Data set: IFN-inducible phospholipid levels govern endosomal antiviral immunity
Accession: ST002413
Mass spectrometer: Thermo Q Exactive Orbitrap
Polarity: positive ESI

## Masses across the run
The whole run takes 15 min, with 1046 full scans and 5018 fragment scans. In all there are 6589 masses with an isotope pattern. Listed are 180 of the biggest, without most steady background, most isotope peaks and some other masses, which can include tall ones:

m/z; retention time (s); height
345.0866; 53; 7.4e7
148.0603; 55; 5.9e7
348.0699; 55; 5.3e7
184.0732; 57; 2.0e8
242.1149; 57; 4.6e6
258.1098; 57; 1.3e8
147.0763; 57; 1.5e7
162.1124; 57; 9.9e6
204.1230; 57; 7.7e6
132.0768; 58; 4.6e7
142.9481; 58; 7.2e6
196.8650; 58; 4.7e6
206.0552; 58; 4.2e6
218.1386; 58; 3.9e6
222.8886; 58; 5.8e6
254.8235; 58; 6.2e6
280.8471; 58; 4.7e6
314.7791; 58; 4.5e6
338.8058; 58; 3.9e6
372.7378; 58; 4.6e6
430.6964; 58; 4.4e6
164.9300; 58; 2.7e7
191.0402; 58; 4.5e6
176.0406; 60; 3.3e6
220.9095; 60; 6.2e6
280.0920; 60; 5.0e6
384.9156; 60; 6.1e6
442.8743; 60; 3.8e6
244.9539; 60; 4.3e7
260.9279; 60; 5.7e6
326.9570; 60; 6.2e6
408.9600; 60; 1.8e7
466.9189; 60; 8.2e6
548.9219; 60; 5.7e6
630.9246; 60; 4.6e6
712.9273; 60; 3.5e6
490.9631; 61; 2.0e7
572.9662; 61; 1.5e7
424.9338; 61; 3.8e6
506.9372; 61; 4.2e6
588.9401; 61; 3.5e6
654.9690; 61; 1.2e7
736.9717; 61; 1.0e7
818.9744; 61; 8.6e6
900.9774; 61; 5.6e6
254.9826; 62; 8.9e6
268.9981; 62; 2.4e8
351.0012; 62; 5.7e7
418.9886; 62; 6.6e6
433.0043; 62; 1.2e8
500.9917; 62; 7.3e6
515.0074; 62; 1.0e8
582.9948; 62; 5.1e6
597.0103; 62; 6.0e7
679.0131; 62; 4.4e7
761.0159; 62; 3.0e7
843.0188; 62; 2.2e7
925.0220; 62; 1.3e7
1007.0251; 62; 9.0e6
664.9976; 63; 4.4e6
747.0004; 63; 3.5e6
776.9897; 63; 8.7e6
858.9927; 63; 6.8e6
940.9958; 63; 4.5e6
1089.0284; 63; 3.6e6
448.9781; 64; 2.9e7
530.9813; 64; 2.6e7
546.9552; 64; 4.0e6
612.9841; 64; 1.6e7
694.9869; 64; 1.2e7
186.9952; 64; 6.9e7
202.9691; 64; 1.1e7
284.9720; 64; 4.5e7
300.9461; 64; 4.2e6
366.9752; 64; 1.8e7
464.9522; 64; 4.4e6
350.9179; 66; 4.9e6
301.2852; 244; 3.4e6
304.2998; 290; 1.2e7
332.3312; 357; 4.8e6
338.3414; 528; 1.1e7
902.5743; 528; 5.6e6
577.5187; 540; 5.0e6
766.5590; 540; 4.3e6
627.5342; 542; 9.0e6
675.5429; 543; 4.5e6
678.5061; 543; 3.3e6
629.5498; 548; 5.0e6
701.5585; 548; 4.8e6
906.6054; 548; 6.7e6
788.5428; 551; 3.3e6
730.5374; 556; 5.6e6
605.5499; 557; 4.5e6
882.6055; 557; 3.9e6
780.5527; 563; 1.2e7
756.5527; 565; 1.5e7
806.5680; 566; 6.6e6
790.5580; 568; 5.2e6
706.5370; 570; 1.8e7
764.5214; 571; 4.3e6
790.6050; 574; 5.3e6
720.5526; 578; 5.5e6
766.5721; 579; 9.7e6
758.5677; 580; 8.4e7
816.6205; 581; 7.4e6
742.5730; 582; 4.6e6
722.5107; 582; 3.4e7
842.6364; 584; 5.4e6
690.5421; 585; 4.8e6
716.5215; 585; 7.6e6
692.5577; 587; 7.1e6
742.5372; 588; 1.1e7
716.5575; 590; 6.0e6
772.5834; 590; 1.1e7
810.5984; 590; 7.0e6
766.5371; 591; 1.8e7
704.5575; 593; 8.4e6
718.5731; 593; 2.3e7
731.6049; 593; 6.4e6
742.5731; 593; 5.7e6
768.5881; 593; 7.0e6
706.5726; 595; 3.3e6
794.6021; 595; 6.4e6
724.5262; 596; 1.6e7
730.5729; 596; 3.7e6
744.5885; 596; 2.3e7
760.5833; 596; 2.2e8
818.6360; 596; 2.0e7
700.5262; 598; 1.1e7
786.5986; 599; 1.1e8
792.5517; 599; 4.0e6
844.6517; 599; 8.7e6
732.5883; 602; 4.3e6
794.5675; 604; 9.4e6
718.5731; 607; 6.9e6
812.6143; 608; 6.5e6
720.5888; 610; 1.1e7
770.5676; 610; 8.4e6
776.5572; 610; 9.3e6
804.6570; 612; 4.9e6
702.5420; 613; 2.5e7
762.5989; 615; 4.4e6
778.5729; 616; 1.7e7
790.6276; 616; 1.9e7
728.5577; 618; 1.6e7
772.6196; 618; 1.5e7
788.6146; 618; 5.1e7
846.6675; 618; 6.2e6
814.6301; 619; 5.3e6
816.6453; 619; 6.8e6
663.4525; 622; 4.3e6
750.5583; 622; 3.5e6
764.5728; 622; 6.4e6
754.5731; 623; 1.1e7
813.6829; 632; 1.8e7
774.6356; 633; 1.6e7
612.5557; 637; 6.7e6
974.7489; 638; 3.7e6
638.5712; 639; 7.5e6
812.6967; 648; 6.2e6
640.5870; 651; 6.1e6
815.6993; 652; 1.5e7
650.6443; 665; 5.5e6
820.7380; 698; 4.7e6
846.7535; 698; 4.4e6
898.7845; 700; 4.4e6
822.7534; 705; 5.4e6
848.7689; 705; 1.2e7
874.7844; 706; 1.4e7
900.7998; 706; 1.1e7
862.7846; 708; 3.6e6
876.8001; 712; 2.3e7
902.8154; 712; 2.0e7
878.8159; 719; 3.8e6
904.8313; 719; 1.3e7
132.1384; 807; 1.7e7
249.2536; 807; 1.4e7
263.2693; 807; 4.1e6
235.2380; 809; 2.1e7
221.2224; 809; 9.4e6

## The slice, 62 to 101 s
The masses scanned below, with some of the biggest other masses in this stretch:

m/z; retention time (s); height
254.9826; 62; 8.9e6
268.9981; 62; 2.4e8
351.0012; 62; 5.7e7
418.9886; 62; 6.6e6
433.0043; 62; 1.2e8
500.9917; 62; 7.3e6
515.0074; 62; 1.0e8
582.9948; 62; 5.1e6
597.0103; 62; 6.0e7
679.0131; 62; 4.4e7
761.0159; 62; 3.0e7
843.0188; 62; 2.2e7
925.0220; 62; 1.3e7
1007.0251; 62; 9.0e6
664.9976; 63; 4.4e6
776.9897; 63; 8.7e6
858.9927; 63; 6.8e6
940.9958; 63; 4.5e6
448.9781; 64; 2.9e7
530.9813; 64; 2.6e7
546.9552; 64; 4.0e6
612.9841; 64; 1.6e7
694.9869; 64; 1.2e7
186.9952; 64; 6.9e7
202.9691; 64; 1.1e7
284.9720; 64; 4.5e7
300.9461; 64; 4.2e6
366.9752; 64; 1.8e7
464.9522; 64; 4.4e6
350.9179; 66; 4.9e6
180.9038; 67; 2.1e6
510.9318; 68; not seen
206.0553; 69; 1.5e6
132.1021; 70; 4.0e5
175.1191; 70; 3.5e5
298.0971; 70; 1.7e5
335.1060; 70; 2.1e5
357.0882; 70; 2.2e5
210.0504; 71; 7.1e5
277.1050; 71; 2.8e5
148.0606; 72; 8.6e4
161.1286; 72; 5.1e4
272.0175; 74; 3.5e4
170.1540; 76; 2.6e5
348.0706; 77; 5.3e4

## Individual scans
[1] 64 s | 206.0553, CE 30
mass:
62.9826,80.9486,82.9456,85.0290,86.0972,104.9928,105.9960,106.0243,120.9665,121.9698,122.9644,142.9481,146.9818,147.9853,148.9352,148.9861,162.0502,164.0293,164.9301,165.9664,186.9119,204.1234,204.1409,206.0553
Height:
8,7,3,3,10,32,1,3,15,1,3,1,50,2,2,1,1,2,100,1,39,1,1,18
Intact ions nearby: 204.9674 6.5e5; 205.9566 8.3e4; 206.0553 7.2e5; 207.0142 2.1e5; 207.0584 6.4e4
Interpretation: Tentative composition C5H14NNaO4P+. Some main peaks are unassigned, so the spectrum may be mixed.

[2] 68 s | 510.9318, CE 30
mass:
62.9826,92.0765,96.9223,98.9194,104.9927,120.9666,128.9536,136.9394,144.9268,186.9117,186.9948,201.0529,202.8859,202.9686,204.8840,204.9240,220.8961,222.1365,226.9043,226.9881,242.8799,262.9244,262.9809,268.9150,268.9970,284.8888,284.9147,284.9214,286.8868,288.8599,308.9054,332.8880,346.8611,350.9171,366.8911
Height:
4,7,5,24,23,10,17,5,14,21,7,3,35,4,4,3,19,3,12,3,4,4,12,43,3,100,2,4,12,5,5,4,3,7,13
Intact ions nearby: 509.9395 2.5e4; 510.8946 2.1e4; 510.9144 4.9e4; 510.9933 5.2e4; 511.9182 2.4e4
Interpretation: Reads as inorganic or metal-containing ion. Estimated probability 0.65.

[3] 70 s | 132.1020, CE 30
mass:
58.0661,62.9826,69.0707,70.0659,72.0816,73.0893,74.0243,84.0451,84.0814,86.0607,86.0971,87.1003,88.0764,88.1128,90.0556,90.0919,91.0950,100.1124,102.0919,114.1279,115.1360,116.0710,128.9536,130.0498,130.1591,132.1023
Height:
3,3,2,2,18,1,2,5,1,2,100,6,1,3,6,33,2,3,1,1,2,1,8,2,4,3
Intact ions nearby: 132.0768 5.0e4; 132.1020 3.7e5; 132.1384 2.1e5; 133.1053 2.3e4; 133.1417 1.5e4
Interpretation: Tentatively Leucine, CC(C)CC(N)C(=O)O or a related isomer (C6H13NO2, [M+H]+). Estimated probability 0.50. Likely class: Carboxylic acids and derivatives.
Annotated peaks:
m/z 72.0816 C4H10N+
m/z 84.0451 C4H6NO+
m/z 86.0971 C5H12N+
m/z 90.0556 C3H8NO2+
m/z 90.0919 C4H12NO+
m/z 132.1023 precursor

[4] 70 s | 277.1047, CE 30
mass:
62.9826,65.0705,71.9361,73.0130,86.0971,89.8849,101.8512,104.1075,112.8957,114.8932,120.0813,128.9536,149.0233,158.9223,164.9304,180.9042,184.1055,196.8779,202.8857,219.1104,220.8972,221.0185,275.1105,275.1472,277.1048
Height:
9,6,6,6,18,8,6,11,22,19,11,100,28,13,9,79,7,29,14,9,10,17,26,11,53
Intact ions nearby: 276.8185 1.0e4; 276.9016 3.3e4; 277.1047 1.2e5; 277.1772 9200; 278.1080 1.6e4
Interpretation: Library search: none. Formula: undetermined. Small ions: 120.0813 C8H10N+, 104.1075 C5H14NO+, 86.0971 C5H12N+.

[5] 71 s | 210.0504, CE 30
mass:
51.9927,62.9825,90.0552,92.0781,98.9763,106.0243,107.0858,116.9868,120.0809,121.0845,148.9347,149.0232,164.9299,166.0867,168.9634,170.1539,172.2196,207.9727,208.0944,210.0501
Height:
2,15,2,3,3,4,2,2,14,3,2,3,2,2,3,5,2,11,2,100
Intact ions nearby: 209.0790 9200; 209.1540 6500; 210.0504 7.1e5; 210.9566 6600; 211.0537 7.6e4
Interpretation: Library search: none. Formula: undetermined. Small ions: 90.0552 C3H8NO2+.

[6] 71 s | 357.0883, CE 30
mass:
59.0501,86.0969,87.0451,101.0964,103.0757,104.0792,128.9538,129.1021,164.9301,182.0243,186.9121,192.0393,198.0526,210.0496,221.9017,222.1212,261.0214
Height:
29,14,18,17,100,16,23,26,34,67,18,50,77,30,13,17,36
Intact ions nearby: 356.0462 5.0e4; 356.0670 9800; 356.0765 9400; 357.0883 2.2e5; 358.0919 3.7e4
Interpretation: [M+Na]+ of C16H18N2O4S; probably Penicillin G, CC1(C)SC2C(NC(=O)Cc3ccccc3)C(=O)N2C1C(=O)O or a near isomer. Estimated probability 0.71.
Annotated peaks:
m/z 59.0501 C3H7O+
m/z 86.0969 C5H12N+
m/z 87.0451 C4H7O2+
m/z 101.0964 C6H13O+
m/z 103.0757 C5H11O2+
m/z 129.1021 C6H13N2O+
m/z 192.0393 C8H9NaO4+•
m/z 198.0526 C10H9NNaO2+
m/z 210.0496 C14H10S+•
m/z 261.0214 C11H10NaO4S+

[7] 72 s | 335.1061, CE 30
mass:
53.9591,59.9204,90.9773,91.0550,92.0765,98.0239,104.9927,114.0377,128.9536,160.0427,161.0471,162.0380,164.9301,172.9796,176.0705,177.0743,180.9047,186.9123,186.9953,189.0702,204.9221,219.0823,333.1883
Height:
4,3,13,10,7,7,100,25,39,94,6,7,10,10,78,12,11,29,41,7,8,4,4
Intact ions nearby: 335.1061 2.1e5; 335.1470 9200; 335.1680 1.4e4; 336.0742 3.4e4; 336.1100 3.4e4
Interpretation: Elutes with scan 6, and the two masses fit one molecule, C16H18N2O4S, as [M+Na]+ there and [M+H]+ here. [M+H]+ of C16H18N2O4S; probably Penicillin G, CC1(C)SC2C(NC(=O)Cc3ccccc3)C(=O)N2C1C(=O)O or a near isomer. Estimated probability 0.88. Likely class: Peptidomimetics.
Chance of each structure for C16H18N2O4S [M+H]+:
39% Penicillin G, CC1(C)SC2C(NC(=O)Cc3ccccc3)C(=O)N2C1C(=O)O
61% something else
Annotated peaks:
m/z 91.0550 C7H7+
m/z 98.0239 C4H4NO2+
m/z 114.0377 C5H8NS+
m/z 160.0427 C6H10NO2S+
m/z 162.0380 C9H8NS+
m/z 176.0705 C10H10NO2+

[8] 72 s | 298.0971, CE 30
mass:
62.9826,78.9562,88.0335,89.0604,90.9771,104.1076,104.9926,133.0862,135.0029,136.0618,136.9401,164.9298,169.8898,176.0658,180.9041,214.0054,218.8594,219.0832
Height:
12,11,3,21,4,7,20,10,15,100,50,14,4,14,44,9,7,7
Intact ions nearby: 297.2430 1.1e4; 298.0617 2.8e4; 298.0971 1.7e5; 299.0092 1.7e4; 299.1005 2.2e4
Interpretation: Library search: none. Formula: undetermined. Small ions: 104.1076 C5H14NO+, 89.0604 C4H9O2+.

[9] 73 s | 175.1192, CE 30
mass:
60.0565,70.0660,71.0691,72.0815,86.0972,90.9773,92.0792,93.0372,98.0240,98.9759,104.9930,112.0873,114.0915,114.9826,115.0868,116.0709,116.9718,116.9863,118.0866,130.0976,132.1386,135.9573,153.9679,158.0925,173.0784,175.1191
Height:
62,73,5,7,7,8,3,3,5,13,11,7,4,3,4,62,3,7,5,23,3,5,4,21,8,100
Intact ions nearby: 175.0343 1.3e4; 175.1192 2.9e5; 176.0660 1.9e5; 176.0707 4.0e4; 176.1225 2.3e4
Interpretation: [M+H]+ of C6H14N4O2. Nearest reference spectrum Arginine, N=C(N)NCCCC(N)C(=O)O; the fit is partial, so an isomer is as likely. Class: Organic acids and derivatives / Carboxylic acids and derivatives.
Annotated peaks:
m/z 70.0660 C4H8N+
m/z 72.0815 C4H10N+
m/z 112.0873 C5H10N3+
m/z 115.0868 C5H11N2O+
m/z 116.0709 C5H10NO2+
m/z 130.0976 C5H12N3O+
m/z 158.0925 C6H12N3O2+
m/z 175.1191 precursor

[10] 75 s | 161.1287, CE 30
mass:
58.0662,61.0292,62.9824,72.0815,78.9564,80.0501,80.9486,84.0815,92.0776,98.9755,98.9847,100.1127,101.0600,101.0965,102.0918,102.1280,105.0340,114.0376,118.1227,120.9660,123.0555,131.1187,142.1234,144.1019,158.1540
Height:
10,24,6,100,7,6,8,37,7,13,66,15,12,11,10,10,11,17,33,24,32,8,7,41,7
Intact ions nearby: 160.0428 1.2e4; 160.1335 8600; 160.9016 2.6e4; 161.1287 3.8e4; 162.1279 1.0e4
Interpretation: The ion is C7H17N2O2+. Estimated probability 0.94. Likely class: Carboxylic acids and derivatives.
Annotated peaks:
m/z 58.0662 C3H8N+
m/z 61.0292 C2H5O2+
m/z 72.0815 C4H10N+
m/z 80.0501 C5H6N+
m/z 84.0815 C5H10N+
m/z 100.1127 C6H14N+
m/z 101.0600 C5H9O2+
m/z 101.0965 C6H13O+
m/z 102.0918 C5H12NO+
m/z 102.1280 C6H16N+
m/z 118.1227 C6H16NO+
m/z 131.1187 C6H15N2O+
m/z 144.1019 C7H14NO2+

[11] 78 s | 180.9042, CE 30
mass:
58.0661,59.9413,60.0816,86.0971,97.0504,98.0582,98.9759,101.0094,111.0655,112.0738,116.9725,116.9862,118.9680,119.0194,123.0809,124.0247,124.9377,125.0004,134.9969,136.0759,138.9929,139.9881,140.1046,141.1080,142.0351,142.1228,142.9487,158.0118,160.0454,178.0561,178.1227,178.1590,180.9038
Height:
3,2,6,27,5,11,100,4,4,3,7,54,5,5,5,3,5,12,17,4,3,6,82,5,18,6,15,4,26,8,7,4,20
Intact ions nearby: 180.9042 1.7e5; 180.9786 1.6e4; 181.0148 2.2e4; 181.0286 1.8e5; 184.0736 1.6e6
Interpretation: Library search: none. Formula: undetermined. The spectrum may be mixed.

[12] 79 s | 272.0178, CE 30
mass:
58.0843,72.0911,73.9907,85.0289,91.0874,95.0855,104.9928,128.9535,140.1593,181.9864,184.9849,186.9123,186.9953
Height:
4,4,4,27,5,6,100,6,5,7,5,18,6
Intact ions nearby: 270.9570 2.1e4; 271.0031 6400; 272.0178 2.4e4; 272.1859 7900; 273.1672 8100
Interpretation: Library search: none. Formula: undetermined. Small ions: 85.0289 C4H5O2+. The spectrum may be mixed.

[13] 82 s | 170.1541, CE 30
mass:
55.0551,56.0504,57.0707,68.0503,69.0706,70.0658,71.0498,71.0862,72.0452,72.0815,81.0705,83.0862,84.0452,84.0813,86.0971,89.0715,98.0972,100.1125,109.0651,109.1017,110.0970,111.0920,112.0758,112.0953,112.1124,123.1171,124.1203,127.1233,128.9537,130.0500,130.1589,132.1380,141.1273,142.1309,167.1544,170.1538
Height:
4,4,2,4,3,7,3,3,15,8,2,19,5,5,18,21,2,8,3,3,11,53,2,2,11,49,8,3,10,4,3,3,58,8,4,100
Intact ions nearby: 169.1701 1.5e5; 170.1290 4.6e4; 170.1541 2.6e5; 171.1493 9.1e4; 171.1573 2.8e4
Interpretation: C10H20NO+; most likely C10H19NO as [M+H]+. No structure assigned. Estimated probability 0.86.
Annotated peaks:
m/z 55.0551 C4H7+
m/z 56.0504 C3H6N+
m/z 57.0707 C4H9+
m/z 68.0503 C4H6N+
m/z 69.0706 C5H9+
m/z 70.0658 C4H8N+
m/z 71.0498 C4H7O+
m/z 71.0862 C5H11+
m/z 72.0452 C3H6NO+
m/z 72.0815 C4H10N+
m/z 81.0705 C6H9+
m/z 83.0862 C6H11+
m/z 84.0452 C4H6NO+
m/z 84.0813 C5H10N+
m/z 86.0971 C5H12N+
m/z 98.0972 C6H12N+
m/z 100.1125 C6H14N+
m/z 109.1017 C8H13+
m/z 110.0970 C7H12N+
m/z 112.0758 C6H10NO+
m/z 112.1124 C7H14N+
m/z 123.1171 C9H15+
m/z 132.1380 C7H18NO+
m/z 141.1273 C9H17O+
m/z 170.1538 precursor

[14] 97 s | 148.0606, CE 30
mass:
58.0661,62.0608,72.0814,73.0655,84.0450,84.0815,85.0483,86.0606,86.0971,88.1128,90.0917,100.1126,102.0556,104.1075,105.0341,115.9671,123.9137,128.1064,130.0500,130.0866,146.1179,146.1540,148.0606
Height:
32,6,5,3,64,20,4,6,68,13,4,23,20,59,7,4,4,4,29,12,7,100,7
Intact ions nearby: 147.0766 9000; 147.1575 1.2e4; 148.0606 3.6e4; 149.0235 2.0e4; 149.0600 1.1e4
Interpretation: The ion is C5H10NO4+. Some main peaks are unassigned, so the spectrum may be mixed.

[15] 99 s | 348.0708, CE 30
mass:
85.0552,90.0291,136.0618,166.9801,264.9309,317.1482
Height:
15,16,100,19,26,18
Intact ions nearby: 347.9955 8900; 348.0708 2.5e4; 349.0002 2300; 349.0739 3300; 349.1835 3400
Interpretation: Tentative composition C10H15N5O7P+. Estimated probability 0.66.

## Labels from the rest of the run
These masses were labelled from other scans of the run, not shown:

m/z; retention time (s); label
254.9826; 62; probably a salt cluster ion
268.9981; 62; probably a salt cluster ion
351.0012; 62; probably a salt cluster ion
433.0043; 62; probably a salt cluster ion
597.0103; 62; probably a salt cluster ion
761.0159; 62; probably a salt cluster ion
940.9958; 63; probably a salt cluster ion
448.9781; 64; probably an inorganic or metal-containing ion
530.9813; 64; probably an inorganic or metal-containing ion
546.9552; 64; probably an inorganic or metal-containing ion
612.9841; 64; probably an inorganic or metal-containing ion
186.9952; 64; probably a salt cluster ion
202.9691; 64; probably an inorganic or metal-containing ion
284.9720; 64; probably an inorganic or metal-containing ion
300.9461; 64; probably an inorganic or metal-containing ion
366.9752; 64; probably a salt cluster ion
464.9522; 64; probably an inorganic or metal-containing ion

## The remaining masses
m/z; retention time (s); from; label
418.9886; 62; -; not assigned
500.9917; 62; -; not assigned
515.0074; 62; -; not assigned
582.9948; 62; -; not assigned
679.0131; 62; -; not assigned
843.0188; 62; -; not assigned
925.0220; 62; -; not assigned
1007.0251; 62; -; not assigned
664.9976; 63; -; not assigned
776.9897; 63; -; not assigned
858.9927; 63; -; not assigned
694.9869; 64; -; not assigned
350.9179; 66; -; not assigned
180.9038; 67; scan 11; not assigned
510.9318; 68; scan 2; probably an inorganic or metal-containing ion (not in the survey scan, so doubtful)
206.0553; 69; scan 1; tentatively C5H14NNaO4P+ (the spectrum may be mixed)
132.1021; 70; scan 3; tentatively Leucine or an isomer, C6H13NO2 [M+H]+
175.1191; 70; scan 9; tentatively Arginine or an isomer, C6H14N4O2 [M+H]+
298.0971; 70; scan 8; not assigned
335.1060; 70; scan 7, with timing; probably [M+H]+ of the molecule that gives 357.0882 (likely Penicillin G or an isomer)
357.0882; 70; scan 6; likely Penicillin G or an isomer, C16H18N2O4S [M+Na]+
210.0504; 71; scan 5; not assigned
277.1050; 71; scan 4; not assigned
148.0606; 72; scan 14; probably C5H10NO4+ (the spectrum may be mixed)
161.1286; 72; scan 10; C7H17N2O2+
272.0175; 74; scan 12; not assigned
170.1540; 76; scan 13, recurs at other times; probably C10H19NO [M+H]+ (perhaps background, or a peak's tail)
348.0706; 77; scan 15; tentatively C10H15N5O7P+

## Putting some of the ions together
- At 70 s, 2 masses probably come from one molecule, likely Penicillin G or an isomer (C16H18N2O4S): 357.0882 [M+Na]+ and 335.1060 [M+H]+.